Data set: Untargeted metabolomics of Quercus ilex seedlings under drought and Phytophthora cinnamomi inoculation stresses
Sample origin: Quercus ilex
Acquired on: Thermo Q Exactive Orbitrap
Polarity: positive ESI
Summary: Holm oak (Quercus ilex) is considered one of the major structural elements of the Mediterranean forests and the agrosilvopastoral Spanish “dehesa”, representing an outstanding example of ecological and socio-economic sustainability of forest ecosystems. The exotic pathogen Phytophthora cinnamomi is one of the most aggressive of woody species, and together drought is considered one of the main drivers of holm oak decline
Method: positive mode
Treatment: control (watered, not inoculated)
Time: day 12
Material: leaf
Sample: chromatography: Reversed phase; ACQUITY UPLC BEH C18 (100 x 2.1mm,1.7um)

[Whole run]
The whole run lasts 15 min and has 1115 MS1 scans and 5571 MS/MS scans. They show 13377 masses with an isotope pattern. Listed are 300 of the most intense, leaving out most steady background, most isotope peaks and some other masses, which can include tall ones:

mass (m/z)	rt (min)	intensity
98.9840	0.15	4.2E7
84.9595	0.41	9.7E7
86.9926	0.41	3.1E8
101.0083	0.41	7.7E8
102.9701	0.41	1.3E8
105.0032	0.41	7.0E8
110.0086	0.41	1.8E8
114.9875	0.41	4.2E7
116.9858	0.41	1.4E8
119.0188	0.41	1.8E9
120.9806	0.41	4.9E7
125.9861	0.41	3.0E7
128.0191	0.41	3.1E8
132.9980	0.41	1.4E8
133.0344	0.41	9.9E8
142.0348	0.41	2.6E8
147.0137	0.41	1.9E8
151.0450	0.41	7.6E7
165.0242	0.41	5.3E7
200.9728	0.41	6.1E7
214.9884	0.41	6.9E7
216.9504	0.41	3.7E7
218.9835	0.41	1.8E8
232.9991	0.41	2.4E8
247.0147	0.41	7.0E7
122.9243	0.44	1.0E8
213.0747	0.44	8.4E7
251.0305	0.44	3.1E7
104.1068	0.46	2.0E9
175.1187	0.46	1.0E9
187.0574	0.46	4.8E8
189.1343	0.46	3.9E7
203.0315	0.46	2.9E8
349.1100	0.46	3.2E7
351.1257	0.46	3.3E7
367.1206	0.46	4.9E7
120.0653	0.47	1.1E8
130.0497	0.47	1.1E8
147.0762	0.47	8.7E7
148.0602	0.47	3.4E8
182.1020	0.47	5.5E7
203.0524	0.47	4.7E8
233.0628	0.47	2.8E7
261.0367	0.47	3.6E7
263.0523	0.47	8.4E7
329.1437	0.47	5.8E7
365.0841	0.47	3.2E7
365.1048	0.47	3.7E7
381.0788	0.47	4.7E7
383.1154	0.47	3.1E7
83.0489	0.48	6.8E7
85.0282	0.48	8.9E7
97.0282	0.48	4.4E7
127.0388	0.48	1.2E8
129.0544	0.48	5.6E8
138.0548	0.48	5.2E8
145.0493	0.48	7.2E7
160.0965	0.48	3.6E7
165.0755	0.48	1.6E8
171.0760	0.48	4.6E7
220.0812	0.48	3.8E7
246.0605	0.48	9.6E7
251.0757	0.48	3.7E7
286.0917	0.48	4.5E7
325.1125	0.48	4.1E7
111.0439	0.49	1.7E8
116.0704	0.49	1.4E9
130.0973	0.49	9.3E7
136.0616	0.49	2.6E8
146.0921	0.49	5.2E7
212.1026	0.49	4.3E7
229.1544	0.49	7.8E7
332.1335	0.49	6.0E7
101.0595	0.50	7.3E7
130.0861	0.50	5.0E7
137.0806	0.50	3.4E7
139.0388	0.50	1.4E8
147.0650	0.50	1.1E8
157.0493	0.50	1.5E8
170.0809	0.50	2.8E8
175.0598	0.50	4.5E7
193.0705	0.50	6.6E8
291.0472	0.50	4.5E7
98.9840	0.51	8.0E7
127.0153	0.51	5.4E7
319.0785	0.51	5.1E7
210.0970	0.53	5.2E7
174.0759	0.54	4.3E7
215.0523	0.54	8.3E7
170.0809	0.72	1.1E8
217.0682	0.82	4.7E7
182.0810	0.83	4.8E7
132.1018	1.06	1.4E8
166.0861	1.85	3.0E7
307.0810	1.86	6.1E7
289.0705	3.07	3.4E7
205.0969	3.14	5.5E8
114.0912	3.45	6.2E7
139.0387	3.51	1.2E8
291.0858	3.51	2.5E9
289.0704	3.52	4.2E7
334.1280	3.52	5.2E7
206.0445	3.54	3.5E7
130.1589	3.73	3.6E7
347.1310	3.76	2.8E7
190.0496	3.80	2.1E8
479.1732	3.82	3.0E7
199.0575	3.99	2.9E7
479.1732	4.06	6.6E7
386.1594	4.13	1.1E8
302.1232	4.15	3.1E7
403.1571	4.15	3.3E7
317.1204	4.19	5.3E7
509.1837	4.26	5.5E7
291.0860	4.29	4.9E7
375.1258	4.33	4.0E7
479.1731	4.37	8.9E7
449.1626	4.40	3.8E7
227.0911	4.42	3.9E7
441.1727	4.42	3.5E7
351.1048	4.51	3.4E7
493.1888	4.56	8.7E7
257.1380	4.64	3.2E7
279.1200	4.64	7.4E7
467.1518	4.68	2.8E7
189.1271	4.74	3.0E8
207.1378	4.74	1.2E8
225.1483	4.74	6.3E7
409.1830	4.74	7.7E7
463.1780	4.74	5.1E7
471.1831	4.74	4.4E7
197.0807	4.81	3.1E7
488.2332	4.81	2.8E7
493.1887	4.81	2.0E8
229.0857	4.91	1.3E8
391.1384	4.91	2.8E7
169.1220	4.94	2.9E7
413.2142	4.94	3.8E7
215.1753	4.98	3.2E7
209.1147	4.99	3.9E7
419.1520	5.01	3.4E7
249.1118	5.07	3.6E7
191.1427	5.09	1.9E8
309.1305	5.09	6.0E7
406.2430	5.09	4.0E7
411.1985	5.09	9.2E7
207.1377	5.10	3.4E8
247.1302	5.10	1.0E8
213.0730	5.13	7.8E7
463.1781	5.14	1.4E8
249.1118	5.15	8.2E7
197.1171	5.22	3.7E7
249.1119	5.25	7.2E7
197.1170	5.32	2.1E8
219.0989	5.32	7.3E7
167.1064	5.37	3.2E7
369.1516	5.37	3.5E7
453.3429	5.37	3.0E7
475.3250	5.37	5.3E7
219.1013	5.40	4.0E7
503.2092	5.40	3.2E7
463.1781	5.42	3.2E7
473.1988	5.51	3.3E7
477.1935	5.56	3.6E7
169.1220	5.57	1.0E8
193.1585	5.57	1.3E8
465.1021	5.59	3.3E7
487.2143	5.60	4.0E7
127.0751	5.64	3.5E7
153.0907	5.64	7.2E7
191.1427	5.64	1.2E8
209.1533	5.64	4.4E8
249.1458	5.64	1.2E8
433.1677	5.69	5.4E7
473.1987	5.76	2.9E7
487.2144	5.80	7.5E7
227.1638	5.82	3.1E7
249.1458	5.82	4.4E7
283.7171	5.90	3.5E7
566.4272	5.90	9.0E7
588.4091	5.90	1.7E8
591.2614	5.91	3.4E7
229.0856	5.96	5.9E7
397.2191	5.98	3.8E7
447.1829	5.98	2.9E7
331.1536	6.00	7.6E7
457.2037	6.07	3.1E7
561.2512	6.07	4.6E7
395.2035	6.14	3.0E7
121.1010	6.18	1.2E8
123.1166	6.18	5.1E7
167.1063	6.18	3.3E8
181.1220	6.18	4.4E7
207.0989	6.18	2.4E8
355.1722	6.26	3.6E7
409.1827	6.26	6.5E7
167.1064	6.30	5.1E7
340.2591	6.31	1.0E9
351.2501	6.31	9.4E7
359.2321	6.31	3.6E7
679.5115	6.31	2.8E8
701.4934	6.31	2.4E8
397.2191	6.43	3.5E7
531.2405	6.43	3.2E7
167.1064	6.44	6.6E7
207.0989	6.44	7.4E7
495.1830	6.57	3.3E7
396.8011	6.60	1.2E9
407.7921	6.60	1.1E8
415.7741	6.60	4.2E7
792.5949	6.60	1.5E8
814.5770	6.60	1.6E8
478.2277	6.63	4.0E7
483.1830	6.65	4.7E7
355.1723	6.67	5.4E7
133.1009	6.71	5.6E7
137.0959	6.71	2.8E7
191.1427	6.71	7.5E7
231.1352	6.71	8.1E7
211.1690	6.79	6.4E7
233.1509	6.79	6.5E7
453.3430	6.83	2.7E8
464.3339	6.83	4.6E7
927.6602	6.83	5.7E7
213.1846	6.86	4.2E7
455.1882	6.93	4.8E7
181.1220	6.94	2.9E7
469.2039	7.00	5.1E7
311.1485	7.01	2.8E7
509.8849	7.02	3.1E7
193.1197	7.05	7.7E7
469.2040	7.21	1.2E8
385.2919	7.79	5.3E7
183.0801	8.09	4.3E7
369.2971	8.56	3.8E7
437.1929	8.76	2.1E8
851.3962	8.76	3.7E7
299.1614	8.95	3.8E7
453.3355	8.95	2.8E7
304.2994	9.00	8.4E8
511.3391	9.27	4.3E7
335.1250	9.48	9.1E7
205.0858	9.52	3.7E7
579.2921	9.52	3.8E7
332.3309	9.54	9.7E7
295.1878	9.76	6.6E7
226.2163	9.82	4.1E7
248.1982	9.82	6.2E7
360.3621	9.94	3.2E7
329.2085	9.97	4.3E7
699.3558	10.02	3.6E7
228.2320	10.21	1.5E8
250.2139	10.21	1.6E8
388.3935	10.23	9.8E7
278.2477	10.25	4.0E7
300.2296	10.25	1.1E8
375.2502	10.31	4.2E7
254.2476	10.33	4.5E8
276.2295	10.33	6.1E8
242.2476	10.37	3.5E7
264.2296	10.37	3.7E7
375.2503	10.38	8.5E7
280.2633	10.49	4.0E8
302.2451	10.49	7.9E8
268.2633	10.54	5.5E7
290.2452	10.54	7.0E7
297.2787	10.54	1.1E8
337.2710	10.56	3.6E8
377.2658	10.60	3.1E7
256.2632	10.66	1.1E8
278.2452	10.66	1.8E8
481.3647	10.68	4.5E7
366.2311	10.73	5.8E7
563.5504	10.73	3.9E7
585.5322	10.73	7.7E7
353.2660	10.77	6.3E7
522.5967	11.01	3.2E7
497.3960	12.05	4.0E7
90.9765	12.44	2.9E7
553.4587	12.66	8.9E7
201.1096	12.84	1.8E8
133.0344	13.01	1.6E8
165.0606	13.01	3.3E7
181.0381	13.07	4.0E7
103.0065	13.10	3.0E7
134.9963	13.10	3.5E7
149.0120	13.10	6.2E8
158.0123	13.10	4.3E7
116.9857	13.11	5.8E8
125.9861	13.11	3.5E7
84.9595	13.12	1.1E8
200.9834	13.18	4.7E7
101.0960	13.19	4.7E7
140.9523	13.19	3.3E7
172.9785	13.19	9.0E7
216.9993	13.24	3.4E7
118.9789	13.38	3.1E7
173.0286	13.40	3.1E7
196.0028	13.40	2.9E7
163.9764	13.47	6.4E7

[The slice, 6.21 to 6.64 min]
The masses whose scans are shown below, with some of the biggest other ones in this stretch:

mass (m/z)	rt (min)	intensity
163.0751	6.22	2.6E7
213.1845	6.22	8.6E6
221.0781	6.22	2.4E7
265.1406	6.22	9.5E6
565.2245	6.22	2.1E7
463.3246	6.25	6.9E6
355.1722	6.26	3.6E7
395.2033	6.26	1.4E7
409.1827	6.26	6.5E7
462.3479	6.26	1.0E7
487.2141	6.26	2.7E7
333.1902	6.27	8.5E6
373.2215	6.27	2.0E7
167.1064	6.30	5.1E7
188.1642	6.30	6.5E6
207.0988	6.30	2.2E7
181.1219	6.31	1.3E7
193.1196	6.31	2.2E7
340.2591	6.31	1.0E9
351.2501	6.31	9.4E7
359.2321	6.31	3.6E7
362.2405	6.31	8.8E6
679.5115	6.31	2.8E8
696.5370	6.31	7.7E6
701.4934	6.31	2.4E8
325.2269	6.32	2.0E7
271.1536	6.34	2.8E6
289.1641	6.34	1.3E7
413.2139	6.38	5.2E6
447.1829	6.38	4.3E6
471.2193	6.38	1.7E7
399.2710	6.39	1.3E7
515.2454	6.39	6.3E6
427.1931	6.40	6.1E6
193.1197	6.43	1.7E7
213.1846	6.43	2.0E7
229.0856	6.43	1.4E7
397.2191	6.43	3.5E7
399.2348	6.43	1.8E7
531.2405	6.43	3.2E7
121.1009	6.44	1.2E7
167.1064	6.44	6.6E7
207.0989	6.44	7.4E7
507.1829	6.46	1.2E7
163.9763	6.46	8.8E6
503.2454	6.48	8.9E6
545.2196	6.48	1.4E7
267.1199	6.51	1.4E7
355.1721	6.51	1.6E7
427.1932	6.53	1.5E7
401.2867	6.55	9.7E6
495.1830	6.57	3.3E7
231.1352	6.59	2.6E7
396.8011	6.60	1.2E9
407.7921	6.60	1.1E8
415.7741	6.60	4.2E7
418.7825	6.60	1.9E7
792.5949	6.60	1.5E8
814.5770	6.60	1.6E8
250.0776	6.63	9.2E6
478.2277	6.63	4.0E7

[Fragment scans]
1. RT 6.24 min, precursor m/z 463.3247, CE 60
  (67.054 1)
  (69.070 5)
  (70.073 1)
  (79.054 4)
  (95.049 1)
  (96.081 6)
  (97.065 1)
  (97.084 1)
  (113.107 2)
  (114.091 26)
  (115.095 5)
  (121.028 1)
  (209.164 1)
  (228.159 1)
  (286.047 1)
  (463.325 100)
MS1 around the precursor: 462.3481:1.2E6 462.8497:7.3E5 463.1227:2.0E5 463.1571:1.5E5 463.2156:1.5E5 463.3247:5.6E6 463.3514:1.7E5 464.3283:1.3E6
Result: Small ions: 114.091 C6H12NO+, 113.107 C6H13N2+, 96.081 C6H10N+, 79.054 C6H7+, 69.070 C5H9+. No formula scored well. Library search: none.

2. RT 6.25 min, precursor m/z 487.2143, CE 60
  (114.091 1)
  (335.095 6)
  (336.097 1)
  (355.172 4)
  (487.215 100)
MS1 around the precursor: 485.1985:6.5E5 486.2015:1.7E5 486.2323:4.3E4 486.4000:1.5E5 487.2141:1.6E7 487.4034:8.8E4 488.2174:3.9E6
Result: C21H36NaO11+; most likely C21H36O11 as [M+Na]+. No structure assigned.
Assigned peaks: 335.095 C11H20NaO10+ | 355.172 C16H28NaO7+ | 487.215 precursor

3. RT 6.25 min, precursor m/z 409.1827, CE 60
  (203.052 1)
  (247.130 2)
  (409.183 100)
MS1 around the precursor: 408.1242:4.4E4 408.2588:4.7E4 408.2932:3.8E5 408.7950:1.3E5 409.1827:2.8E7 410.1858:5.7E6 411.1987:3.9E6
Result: Composition C19H30NaO8+; not identified further.
Possible structures for C19H30O8 [M+Na]+ (probability): CC(=O)C=C(O)C1=C(C)CC(OC2OC(CO)C(O)C(O)C2O)CC1(C)C (7%) | CC1=C(O)C(=O)CC(C)(C)C1C=CC(C)OC1OC(CO)C(O)C(O)C1O (4%) | something else (89%)
Assigned peaks: 203.052 C6H12NaO6+ | 247.130 C13H20NaO3+ | 409.183 precursor

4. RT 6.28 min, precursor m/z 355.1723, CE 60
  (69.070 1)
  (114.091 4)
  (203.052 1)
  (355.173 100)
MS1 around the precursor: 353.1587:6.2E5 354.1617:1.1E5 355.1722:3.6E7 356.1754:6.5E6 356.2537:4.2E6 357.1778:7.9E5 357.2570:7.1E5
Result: Elutes with scan 2, which has this ion among its fragments, so it may be a piece formed before the scan. Going by this scan only: Composition C16H28NaO7+; not identified further. Another ion of the same compound would help confirm this.

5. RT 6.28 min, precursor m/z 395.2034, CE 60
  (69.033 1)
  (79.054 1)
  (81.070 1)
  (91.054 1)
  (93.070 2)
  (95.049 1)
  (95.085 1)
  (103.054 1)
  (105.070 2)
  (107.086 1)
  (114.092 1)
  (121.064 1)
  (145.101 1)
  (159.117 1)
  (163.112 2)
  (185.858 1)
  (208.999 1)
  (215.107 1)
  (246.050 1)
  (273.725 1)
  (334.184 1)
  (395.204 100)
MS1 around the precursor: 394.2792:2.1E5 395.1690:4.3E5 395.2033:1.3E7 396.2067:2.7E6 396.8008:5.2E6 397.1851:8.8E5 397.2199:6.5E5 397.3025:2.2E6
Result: Tentatively Megastigm-5-en-4-one 9-glucoside, CC1=C(CCC(C)OC2OC(CO)C(O)C(O)C2O)C(C)(C)CCC1=O or a related isomer (C19H32O7, [M+Na]+). Class: Fatty Acyls. Another ion of the same compound would help confirm this.
Assigned peaks: 69.033 C4H5O+ | 79.054 C6H7+ | 81.070 C6H9+ | 91.054 C7H7+ | 93.070 C7H9+ | 95.049 C6H7O+ | 95.085 C7H11+ | 103.054 C8H7+ | 105.070 C8H9+ | 107.086 C8H11+ | 121.064 C8H9O+ | 145.101 C11H13+ | 159.117 C12H15+ | 163.112 C11H15O+ | 215.107 C14H15O2+ | 395.204 precursor

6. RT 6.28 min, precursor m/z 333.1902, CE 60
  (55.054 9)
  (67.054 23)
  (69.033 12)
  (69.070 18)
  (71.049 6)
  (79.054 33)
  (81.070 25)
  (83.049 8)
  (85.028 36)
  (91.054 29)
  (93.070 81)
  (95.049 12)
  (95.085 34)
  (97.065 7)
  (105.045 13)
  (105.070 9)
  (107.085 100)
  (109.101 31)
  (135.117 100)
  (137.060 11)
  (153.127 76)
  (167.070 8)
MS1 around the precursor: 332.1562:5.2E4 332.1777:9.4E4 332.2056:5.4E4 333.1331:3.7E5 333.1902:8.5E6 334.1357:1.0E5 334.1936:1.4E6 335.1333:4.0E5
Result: C16H29O7+; most likely C16H28O7 as [M+H]+. No structure assigned. Class: Prenol lipids.
Assigned peaks: 55.054 C4H7+ | 67.054 C5H7+ | 69.033 C4H5O+ | 69.070 C5H9+ | 71.049 C4H7O+ | 79.054 C6H7+ | 81.070 C6H9+ | 83.049 C5H7O+ | 85.028 C4H5O2+ | 91.054 C7H7+ | 93.070 C7H9+ | 95.049 C6H7O+ | 95.085 C7H11+ | 97.065 C6H9O+ | 105.070 C8H9+ | 107.085 C8H11+ | 109.101 C8H13+ | 135.117 C10H15+ | 137.060 C8H9O2+ | 153.127 C10H17O+ | 167.070 C9H11O3+

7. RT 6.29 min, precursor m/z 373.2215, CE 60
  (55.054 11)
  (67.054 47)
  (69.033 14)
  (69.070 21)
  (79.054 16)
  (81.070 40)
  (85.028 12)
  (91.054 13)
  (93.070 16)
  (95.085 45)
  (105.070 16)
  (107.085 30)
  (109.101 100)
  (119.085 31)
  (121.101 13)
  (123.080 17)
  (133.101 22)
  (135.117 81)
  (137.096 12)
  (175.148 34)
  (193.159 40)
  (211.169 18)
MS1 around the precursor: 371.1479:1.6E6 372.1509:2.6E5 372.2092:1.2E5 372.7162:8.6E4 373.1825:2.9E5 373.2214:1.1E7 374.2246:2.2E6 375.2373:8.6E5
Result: Elutes with scan 5, and together they fit one molecule, C19H32O7, as [M+Na]+ there and [M+H]+ here. The ion is then C19H33O7+.
Possible structures for C19H32O7 [M+H]+ (probability): CC1=CC(=O)CC(C)(C)C1CCC(C)OC1OC(CO)C(O)C(O)C1O (12%) | something else (88%)
Assigned peaks: 55.054 C4H7+ | 67.054 C5H7+ | 69.033 C4H5O+ | 69.070 C5H9+ | 79.054 C6H7+ | 81.070 C6H9+ | 85.028 C4H5O2+ | 91.054 C7H7+ | 93.070 C7H9+ | 95.085 C7H11+ | 105.070 C8H9+ | 107.085 C8H11+ | 109.101 C8H13+ | 119.085 C9H11+ | 121.101 C9H13+ | 123.080 C8H11O+ | 133.101 C10H13+ | 135.117 C10H15+ | 137.096 C9H13O+ | 175.148 C13H19+ | 193.159 C13H21O+ | 211.169 C13H23O2+

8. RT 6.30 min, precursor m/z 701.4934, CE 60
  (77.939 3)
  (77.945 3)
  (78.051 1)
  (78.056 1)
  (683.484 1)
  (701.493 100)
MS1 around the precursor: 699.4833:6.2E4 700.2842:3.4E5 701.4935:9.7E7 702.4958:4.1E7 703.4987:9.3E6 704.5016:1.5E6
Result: Tentative composition C36H66N6NaO6+. Another ion of the same compound would help confirm this.

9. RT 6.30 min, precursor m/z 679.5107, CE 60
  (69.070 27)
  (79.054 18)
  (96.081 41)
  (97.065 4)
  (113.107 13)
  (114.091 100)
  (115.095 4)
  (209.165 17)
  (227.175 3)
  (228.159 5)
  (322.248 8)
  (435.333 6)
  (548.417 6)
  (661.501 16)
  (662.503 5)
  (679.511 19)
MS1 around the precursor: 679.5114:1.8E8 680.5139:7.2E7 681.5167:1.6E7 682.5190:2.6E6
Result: Appears at about the same time as scan 8, and the two masses fit one molecule, C36H66N6O6, as [M+Na]+ there and [M+H]+ here. Likely O=C1CCCCCNC(=O)CCCCCNC(=O)CCCCCNC(=O)CCCCCNC(=O)CCCCCNC(=O)CCCCCN1 (C36H66N6O6, [M+H]+).
Possible structures for C36H66N6O6 [M+H]+ (probability): O=C1CCCCCNC(=O)CCCCCNC(=O)CCCCCNC(=O)CCCCCNC(=O)CCCCCNC(=O)CCCCCN1 (73%) | something else (27%)
Assigned peaks: 69.070 C5H9+ | 79.054 C6H7+ | 96.081 C6H10N+ | 97.065 C6H9O+ | 113.107 C6H13N2+ | 114.091 C6H12NO+ | 209.165 C12H21N2O+ | 228.159 C12H22NO3+ | 322.248 C18H32N3O2+ | 435.333 C24H43N4O3+ | 548.417 C30H54N5O4+ | 661.501 C36H65N6O5+ (loss of H2O) | 679.511 precursor

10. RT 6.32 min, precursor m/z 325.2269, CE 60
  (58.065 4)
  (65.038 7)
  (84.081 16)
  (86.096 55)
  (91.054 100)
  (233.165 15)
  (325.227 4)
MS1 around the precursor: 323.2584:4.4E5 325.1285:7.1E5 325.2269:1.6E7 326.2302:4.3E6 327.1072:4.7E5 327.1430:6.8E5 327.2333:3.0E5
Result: Putatively Denatonium (C21H29N2O, [M]+): CC[N+](CC)(CC(=O)Nc1c(C)cccc1C)Cc1ccccc1.
Assigned peaks: 58.065 C3H8N+ | 65.038 C5H5+ | 84.081 C5H10N+ | 86.096 C5H12N+ | 91.054 C7H7+ benzyl/tropylium | 233.165 C14H21N2O+ (loss of C7H8) | 325.227 precursor

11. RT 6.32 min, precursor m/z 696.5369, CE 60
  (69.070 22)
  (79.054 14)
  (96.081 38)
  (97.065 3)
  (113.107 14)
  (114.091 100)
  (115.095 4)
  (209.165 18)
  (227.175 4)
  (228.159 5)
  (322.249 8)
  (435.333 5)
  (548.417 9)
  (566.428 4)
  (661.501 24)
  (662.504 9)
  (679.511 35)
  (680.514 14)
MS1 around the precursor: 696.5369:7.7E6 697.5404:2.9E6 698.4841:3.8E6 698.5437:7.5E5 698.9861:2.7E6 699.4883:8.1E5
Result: Comes out with scan 9, and the two masses fit one molecule, C36H66N6O6, as [M+H]+ there and [M+NH4]+ here. Tentatively O=C1CCCCCNC(=O)CCCCCNC(=O)CCCCCNC(=O)CCCCCNC(=O)CCCCCNC(=O)CCCCCN1 (C36H66N6O6, [M+NH4]+).
Possible structures for C36H66N6O6 [M+NH4]+ (probability): O=C1CCCCCNC(=O)CCCCCNC(=O)CCCCCNC(=O)CCCCCNC(=O)CCCCCNC(=O)CCCCCN1 (57%) | something else (43%)
Assigned peaks: 69.070 C5H9+ | 79.054 C6H7+ | 96.081 C6H10N+ | 113.107 C6H13N2+ | 114.091 C6H12NO+ | 209.165 C12H21N2O+ | 227.175 C12H23N2O2+ | 228.159 C12H22NO3+ | 322.249 C18H32N3O2+ | 435.333 C24H43N4O3+ | 548.417 C30H54N5O4+ | 661.501 C36H65N6O5+ (loss of H2O + NH3) | 679.511 C36H67N6O6+ (loss of NH3)

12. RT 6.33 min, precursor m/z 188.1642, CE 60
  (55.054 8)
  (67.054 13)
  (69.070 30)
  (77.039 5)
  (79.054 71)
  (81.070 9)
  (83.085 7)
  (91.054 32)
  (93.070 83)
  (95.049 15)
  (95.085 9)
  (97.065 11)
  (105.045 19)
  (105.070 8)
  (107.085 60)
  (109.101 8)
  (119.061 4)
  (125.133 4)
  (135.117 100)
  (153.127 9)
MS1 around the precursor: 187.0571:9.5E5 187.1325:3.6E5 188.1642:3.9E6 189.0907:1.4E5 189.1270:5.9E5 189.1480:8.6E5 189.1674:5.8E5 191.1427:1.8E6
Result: C10H22NO2+; most likely C10H18O2 as [M+NH4]+. No structure assigned.
Possible structures for C10H18O2 [M+NH4]+ (probability): 2-exo-hydroxy-1,8-cineole, CC1(C)OC2(C)CCC1CC2O (11%) | Sobrerol, CC1=CCC(C(C)(C)O)CC1O (11%) | something else (78%)
Assigned peaks: 55.054 C4H7+ | 67.054 C5H7+ | 69.070 C5H9+ | 77.039 C6H5+ | 79.054 C6H7+ | 81.070 C6H9+ | 83.085 C6H11+ | 91.054 C7H7+ | 93.070 C7H9+ | 95.049 C6H7O+ | 95.085 C7H11+ | 97.065 C6H9O+ | 107.085 C8H11+ | 109.101 C8H13+ | 135.117 C10H15+ (loss of 2 H2O + NH3) | 153.127 C10H17O+ (loss of H2O + NH3)

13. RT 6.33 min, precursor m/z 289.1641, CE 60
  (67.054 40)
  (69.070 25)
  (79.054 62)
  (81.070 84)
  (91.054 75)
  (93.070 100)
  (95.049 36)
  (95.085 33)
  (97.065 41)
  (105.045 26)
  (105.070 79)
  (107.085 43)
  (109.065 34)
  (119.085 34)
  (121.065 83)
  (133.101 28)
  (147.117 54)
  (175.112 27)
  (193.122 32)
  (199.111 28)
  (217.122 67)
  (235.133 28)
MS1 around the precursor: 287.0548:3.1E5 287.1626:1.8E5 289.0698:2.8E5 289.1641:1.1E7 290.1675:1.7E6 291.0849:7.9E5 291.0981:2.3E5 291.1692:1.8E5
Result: C14H25O6+; most likely C14H24O6 as [M+H]+. No structure assigned.
Possible structures for C14H24O6 [M+H]+ (probability): 3,10-dihydroxy-4,9-dimethyldodec-6-enedioic acid, CC(CC=CCC(C)C(O)CC(=O)O)C(O)CC(=O)O (30%) | something else (70%)
Assigned peaks: 67.054 C5H7+ | 69.070 C5H9+ | 79.054 C6H7+ | 81.070 C6H9+ | 91.054 C7H7+ | 93.070 C7H9+ | 95.049 C6H7O+ | 95.085 C7H11+ | 97.065 C6H9O+ | 105.070 C8H9+ | 107.085 C8H11+ | 109.065 C7H9O+ | 119.085 C9H11+ | 121.065 C8H9O+ | 133.101 C10H13+ | 147.117 C11H15+ | 175.112 C12H15O+ | 193.122 C12H17O2+ | 199.111 C14H15O+ | 217.122 C14H17O2+ | 235.133 C14H19O3+ (loss of 3 H2O)

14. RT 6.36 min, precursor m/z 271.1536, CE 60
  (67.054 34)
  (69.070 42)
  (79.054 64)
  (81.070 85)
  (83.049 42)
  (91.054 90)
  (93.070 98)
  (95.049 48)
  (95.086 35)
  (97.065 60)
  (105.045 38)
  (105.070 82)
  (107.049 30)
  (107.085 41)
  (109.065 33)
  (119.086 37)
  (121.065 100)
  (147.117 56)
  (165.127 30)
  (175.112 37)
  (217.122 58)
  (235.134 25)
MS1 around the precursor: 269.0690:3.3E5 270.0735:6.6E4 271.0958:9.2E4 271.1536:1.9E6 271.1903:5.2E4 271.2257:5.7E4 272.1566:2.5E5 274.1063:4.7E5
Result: Elutes with scan 13, and together they fit one molecule, C14H24O6, as [M+H]+ there and [M+H-H2O]+ here. So this ion is probably C14H23O5+.
Assigned peaks: 67.054 C5H7+ | 69.070 C5H9+ | 79.054 C6H7+ | 81.070 C6H9+ | 83.049 C5H7O+ | 91.054 C7H7+ | 93.070 C7H9+ | 95.049 C6H7O+ | 95.086 C7H11+ | 97.065 C6H9O+ | 105.070 C8H9+ | 107.049 C7H7O+ | 107.085 C8H11+ | 109.065 C7H9O+ | 119.086 C9H11+ | 121.065 C8H9O+ | 147.117 C11H15+ | 165.127 C11H17O+ | 175.112 C12H15O+ | 217.122 C14H17O2+ (loss of 3 H2O)

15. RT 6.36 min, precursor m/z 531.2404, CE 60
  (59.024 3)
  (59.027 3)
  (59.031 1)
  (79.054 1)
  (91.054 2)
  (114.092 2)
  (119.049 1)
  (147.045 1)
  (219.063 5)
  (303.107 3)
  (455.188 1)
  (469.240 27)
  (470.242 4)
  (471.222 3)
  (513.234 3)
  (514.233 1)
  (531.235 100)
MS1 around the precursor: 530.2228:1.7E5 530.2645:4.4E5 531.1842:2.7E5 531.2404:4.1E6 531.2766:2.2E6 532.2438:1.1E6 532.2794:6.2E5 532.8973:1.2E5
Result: Small ions: 114.092 C6H12NO+, 91.054 C7H7+, 79.054 C6H7+. No formula scored well. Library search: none.

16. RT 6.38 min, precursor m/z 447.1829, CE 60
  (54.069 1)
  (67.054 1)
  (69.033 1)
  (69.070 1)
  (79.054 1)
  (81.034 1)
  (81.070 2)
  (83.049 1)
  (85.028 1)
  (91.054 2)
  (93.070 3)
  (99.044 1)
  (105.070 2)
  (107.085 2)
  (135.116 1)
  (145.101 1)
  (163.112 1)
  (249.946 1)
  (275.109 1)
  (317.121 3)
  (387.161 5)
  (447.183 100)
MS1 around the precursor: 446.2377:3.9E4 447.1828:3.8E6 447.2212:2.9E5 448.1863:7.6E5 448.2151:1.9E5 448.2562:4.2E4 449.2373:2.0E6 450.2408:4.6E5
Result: C18H32NaO11+; most likely C18H32O11 as [M+Na]+. No structure assigned. A better scan would help confirm this.
Assigned peaks: 67.054 C5H7+ | 69.033 C4H5O+ | 69.070 C5H9+ | 79.054 C6H7+ | 81.034 C5H5O+ | 81.070 C6H9+ | 83.049 C5H7O+ | 85.028 C4H5O2+ | 91.054 C7H7+ | 93.070 C7H9+ | 99.044 C5H7O2+ | 105.070 C8H9+ | 107.085 C8H11+ | 135.116 C10H15+ | 145.101 C11H13+ | 163.112 C11H15O+ | 275.109 C10H20NaO7+ | 317.121 C12H22NaO8+ | 447.183 precursor

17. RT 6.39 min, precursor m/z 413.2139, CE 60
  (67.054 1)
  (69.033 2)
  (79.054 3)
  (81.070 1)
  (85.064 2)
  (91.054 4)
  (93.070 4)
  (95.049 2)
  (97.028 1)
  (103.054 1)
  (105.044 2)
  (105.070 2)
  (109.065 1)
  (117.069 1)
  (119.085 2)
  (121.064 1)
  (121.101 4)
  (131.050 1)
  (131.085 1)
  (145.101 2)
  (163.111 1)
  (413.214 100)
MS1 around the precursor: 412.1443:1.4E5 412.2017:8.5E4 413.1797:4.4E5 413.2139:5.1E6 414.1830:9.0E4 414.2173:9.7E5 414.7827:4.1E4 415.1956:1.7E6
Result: Candidate ion formulas, none certain: C17H29N6O6+ 0.68. If right, neutral C17H28N6O6, [M+H]+. Assuming C17H29N6O6+: fragments: 163.111 C11H15O+, 145.101 C11H13+, 131.085 C10H11+, 131.050 C9H7O+, 121.101 C9H13+, 121.064 C8H9O+, 119.085 C9H11+, 117.069 C9H9+, 109.065 C7H9O+, 105.070 C8H9+, 105.044 C6H5N2+, 103.054 C8H7+, 97.028 C5H5O2+, 95.049 C6H7O+, 93.070 C7H9+, 91.054 C7H7+, 85.064 C5H9O+, 81.070 C6H9+, 79.054 C6H7+, 69.033 C4H5O+, 67.054 C5H7+. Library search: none.

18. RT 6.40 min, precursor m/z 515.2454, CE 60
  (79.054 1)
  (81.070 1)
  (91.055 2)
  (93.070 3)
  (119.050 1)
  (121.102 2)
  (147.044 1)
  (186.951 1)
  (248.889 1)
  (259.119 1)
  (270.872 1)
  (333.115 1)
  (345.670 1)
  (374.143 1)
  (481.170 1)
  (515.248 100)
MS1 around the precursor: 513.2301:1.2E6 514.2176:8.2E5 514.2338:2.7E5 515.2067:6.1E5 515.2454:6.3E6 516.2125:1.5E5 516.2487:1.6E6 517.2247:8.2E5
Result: Small ions: 93.070 C7H9+, 91.055 C7H7+, 81.070 C6H9+, 79.054 C6H7+. No formula scored well. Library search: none.

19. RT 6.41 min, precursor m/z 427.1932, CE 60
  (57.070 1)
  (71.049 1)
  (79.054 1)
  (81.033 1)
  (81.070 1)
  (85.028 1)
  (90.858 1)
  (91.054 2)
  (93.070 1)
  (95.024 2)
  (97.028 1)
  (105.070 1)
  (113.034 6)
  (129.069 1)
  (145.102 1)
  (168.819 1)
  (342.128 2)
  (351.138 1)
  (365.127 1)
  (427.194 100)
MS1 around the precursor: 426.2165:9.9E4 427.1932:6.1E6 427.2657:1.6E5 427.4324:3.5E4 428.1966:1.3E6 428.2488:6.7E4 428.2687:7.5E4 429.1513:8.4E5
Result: Tentative composition C19H32NaO9+. Another ion of the same compound would help confirm this.
Assigned peaks: 57.070 C4H9+ | 71.049 C4H7O+ | 79.054 C6H7+ | 81.033 C5H5O+ | 81.070 C6H9+ | 85.028 C4H5O2+ | 91.054 C7H7+ | 93.070 C7H9+ | 97.028 C5H5O2+ | 105.070 C8H9+ | 129.069 C10H9+ | 145.102 C11H13+ | 427.194 precursor

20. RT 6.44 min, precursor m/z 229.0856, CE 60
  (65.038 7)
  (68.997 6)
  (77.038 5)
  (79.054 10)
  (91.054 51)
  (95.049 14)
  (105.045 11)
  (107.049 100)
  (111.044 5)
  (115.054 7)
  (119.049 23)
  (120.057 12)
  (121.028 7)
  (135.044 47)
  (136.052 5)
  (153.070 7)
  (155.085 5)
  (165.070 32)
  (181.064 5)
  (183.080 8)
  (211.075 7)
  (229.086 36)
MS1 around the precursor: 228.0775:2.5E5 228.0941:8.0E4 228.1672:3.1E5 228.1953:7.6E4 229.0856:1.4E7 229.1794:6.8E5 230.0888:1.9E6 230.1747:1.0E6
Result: Likely O=C1C=C(C=Cc2ccc(O)cc2)C=C(O)C1 (C14H12O3, [M+H]+). Class: Stilbenes.
Possible structures for C14H12O3 [M+H]+ (probability): O=C1C=C(C=Cc2ccc(O)cc2)C=C(O)C1 (72%) | something else (28%)
Assigned peaks: 65.038 C5H5+ | 68.997 C3HO2+ | 77.038 C6H5+ phenyl | 79.054 C6H7+ | 91.054 C7H7+ benzyl/tropylium | 95.049 C6H7O+ | 107.049 C7H7O+ | 111.044 C6H7O2+ | 115.054 C9H7+ | 119.049 C8H7O+ | 120.057 C8H8O+• | 121.028 C7H5O2+ | 135.044 C8H7O2+ (loss of C6H6O) | 153.070 C12H9+ (loss of C2H4O3) | 155.085 C12H11+ (loss of C2H2O3) | 165.070 C13H9+ (loss of CH2O2 + H2O) | 181.064 C13H9O+ (loss of CH4O2) | 183.080 C13H11O+ (loss of CH2O2) | 211.075 C14H11O2+ (loss of H2O) | 229.086 precursor

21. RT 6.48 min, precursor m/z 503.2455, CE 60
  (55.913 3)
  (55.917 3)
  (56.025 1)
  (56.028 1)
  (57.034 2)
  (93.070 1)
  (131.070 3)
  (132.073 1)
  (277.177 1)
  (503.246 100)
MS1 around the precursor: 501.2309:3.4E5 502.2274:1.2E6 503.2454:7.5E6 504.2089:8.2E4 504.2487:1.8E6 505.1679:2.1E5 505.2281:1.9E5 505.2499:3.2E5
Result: Small ions: 131.070 C6H11O3+, 93.070 C7H9+, 57.034 C3H5O+. No formula scored well. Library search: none.

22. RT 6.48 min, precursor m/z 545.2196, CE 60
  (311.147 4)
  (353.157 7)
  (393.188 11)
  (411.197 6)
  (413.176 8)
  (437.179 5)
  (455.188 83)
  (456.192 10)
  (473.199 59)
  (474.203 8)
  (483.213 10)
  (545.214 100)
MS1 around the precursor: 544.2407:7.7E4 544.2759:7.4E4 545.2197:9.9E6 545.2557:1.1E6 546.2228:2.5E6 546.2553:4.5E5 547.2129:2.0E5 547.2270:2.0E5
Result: Candidate ion formulas, none certain: C28H32F3N4O2S+ 0.64. If right, neutral C28H31F3N4O2S, [M+H]+. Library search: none.

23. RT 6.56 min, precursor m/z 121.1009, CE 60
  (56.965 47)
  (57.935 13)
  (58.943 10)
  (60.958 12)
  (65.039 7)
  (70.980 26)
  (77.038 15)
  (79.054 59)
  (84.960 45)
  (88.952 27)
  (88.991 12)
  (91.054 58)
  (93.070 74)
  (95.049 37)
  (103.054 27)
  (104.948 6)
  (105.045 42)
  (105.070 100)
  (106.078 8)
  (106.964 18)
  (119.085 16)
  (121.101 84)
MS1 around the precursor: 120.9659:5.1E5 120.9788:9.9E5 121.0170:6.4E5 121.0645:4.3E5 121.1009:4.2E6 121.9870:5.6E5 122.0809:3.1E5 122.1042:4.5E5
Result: Composition C9H13+; not identified further. A better scan would help confirm this.

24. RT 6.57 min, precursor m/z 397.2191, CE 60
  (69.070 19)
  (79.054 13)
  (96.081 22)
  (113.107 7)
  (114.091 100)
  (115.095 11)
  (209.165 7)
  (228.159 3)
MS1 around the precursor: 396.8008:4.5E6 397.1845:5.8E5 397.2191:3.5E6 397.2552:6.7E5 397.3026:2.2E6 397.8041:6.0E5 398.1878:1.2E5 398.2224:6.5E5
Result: Composition C19H34NaO7+; not identified further. Another ion of the same compound would help confirm this. Much of the strong signal is not assigned to this ion. The spectrum may be mixed.

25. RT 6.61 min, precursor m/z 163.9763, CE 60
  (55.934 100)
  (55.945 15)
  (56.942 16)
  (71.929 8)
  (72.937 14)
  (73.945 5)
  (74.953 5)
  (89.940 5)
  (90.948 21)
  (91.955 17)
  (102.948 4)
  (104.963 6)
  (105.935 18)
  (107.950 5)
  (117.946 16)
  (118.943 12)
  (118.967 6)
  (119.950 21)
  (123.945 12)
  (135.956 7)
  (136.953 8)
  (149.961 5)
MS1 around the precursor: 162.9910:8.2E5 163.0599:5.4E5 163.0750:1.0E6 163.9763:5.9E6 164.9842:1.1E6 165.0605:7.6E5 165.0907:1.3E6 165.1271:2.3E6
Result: Likely inorganic or metal-containing ion.

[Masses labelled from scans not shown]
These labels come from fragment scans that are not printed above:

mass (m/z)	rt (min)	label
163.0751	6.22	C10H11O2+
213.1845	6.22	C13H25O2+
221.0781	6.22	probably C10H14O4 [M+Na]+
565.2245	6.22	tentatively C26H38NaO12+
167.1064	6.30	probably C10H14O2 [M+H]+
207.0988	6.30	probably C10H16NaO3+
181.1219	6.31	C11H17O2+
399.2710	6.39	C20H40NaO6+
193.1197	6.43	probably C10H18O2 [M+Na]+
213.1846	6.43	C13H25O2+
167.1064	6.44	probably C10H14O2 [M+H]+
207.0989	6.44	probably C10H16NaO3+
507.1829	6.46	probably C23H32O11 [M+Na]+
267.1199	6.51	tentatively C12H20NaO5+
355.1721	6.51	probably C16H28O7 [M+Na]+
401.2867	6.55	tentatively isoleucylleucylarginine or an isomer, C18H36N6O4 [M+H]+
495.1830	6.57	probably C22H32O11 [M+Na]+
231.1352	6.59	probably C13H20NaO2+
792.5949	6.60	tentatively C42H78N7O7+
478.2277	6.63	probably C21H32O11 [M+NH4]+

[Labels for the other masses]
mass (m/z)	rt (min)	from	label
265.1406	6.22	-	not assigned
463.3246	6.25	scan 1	not assigned
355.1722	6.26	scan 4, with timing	C16H28NaO7+, probably an in-source fragment of the molecule that gives 487.2141 (C21H36O11)
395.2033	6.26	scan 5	tentatively Megastigm-5-en-4-one 9-glucoside or an isomer, C19H32O7 [M+Na]+
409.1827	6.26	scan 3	C19H30NaO8+
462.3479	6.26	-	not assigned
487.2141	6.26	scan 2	probably C21H36O11 [M+Na]+
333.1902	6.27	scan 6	probably C16H28O7 [M+H]+
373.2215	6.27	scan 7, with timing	probably [M+H]+ of the molecule that gives 395.2033 (tentatively Megastigm-5-en-4-one 9-glucoside or an isomer)
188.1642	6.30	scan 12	probably C10H18O2 [M+NH4]+
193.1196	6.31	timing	probably [M+Na]+ of the molecule that gives 188.1642 (C10H18O2)
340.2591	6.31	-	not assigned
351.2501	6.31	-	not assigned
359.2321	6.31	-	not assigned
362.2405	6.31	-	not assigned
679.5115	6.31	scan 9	likely O=C1CCCCCNC(=O)CCCCCNC(=O)CCCCCNC(=O)CCCCCNC(=O)CCCCCNC(=O)CCCCCN1, C36H66N6O6 [M+H]+, usually a lab contaminant
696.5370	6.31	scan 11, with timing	probably [M+NH4]+ of the molecule that gives 679.5115 (C36H66N6O6), usually a lab contaminant
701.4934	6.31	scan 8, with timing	probably [M+Na]+ of the molecule that gives 679.5115 (C36H66N6O6), usually a lab contaminant
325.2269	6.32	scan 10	putatively Denatonium, C21H29N2O [M]+, usually a lab contaminant
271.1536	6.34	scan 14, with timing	probably [M+H-H2O]+ of the molecule that gives 289.1641 (C14H24O6)
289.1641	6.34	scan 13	probably C14H24O6 [M+H]+
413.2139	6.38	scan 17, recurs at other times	not assigned (perhaps background, or a peak's tail)
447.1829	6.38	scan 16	probably C18H32O11 [M+Na]+
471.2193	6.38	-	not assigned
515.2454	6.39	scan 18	not assigned
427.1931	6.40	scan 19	tentatively C19H32NaO9+
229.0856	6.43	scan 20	likely O=C1C=C(C=Cc2ccc(O)cc2)C=C(O)C1, C14H12O3 [M+H]+
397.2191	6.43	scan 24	probably C19H34NaO7+ (the spectrum may be mixed)
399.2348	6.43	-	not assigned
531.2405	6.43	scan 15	not assigned
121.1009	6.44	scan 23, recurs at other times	probably C9H13+ (perhaps background, or a peak's tail)
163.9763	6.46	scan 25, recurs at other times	probably an inorganic or metal-containing ion (perhaps background, or a peak's tail)
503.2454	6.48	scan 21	not assigned
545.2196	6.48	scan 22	not assigned
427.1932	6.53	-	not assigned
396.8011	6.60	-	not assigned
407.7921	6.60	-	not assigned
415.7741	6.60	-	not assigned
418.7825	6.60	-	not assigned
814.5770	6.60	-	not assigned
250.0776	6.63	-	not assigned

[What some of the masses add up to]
- At 6.26 min, 2 masses probably come from one molecule, tentatively Megastigm-5-en-4-one 9-glucoside or an isomer (C19H32O7): 395.2033 [M+Na]+ and 373.2215 [M+H]+.
- At 6.26 min, 2 masses probably come from one molecule, C21H36O11: 487.2141 [M+Na]+ and 355.1722 fragment.
- At 6.30 min, 2 masses probably come from one molecule, C10H18O2: 188.1642 [M+NH4]+ and 193.1196 [M+Na]+.
- At 6.31 min, 3 masses probably come from one molecule, likely O=C1CCCCCNC(=O)CCCCCNC(=O)CCCCCNC(=O)CCCCCNC(=O)CCCCCNC(=O)CCCCCN1 (C36H66N6O6), usually a lab contaminant: 679.5115 [M+H]+, 701.4934 [M+Na]+ and 696.5370 [M+NH4]+.
- At 6.34 min, 2 masses probably come from one molecule, C14H24O6: 289.1641 [M+H]+ and 271.1536 [M+H-H2O]+.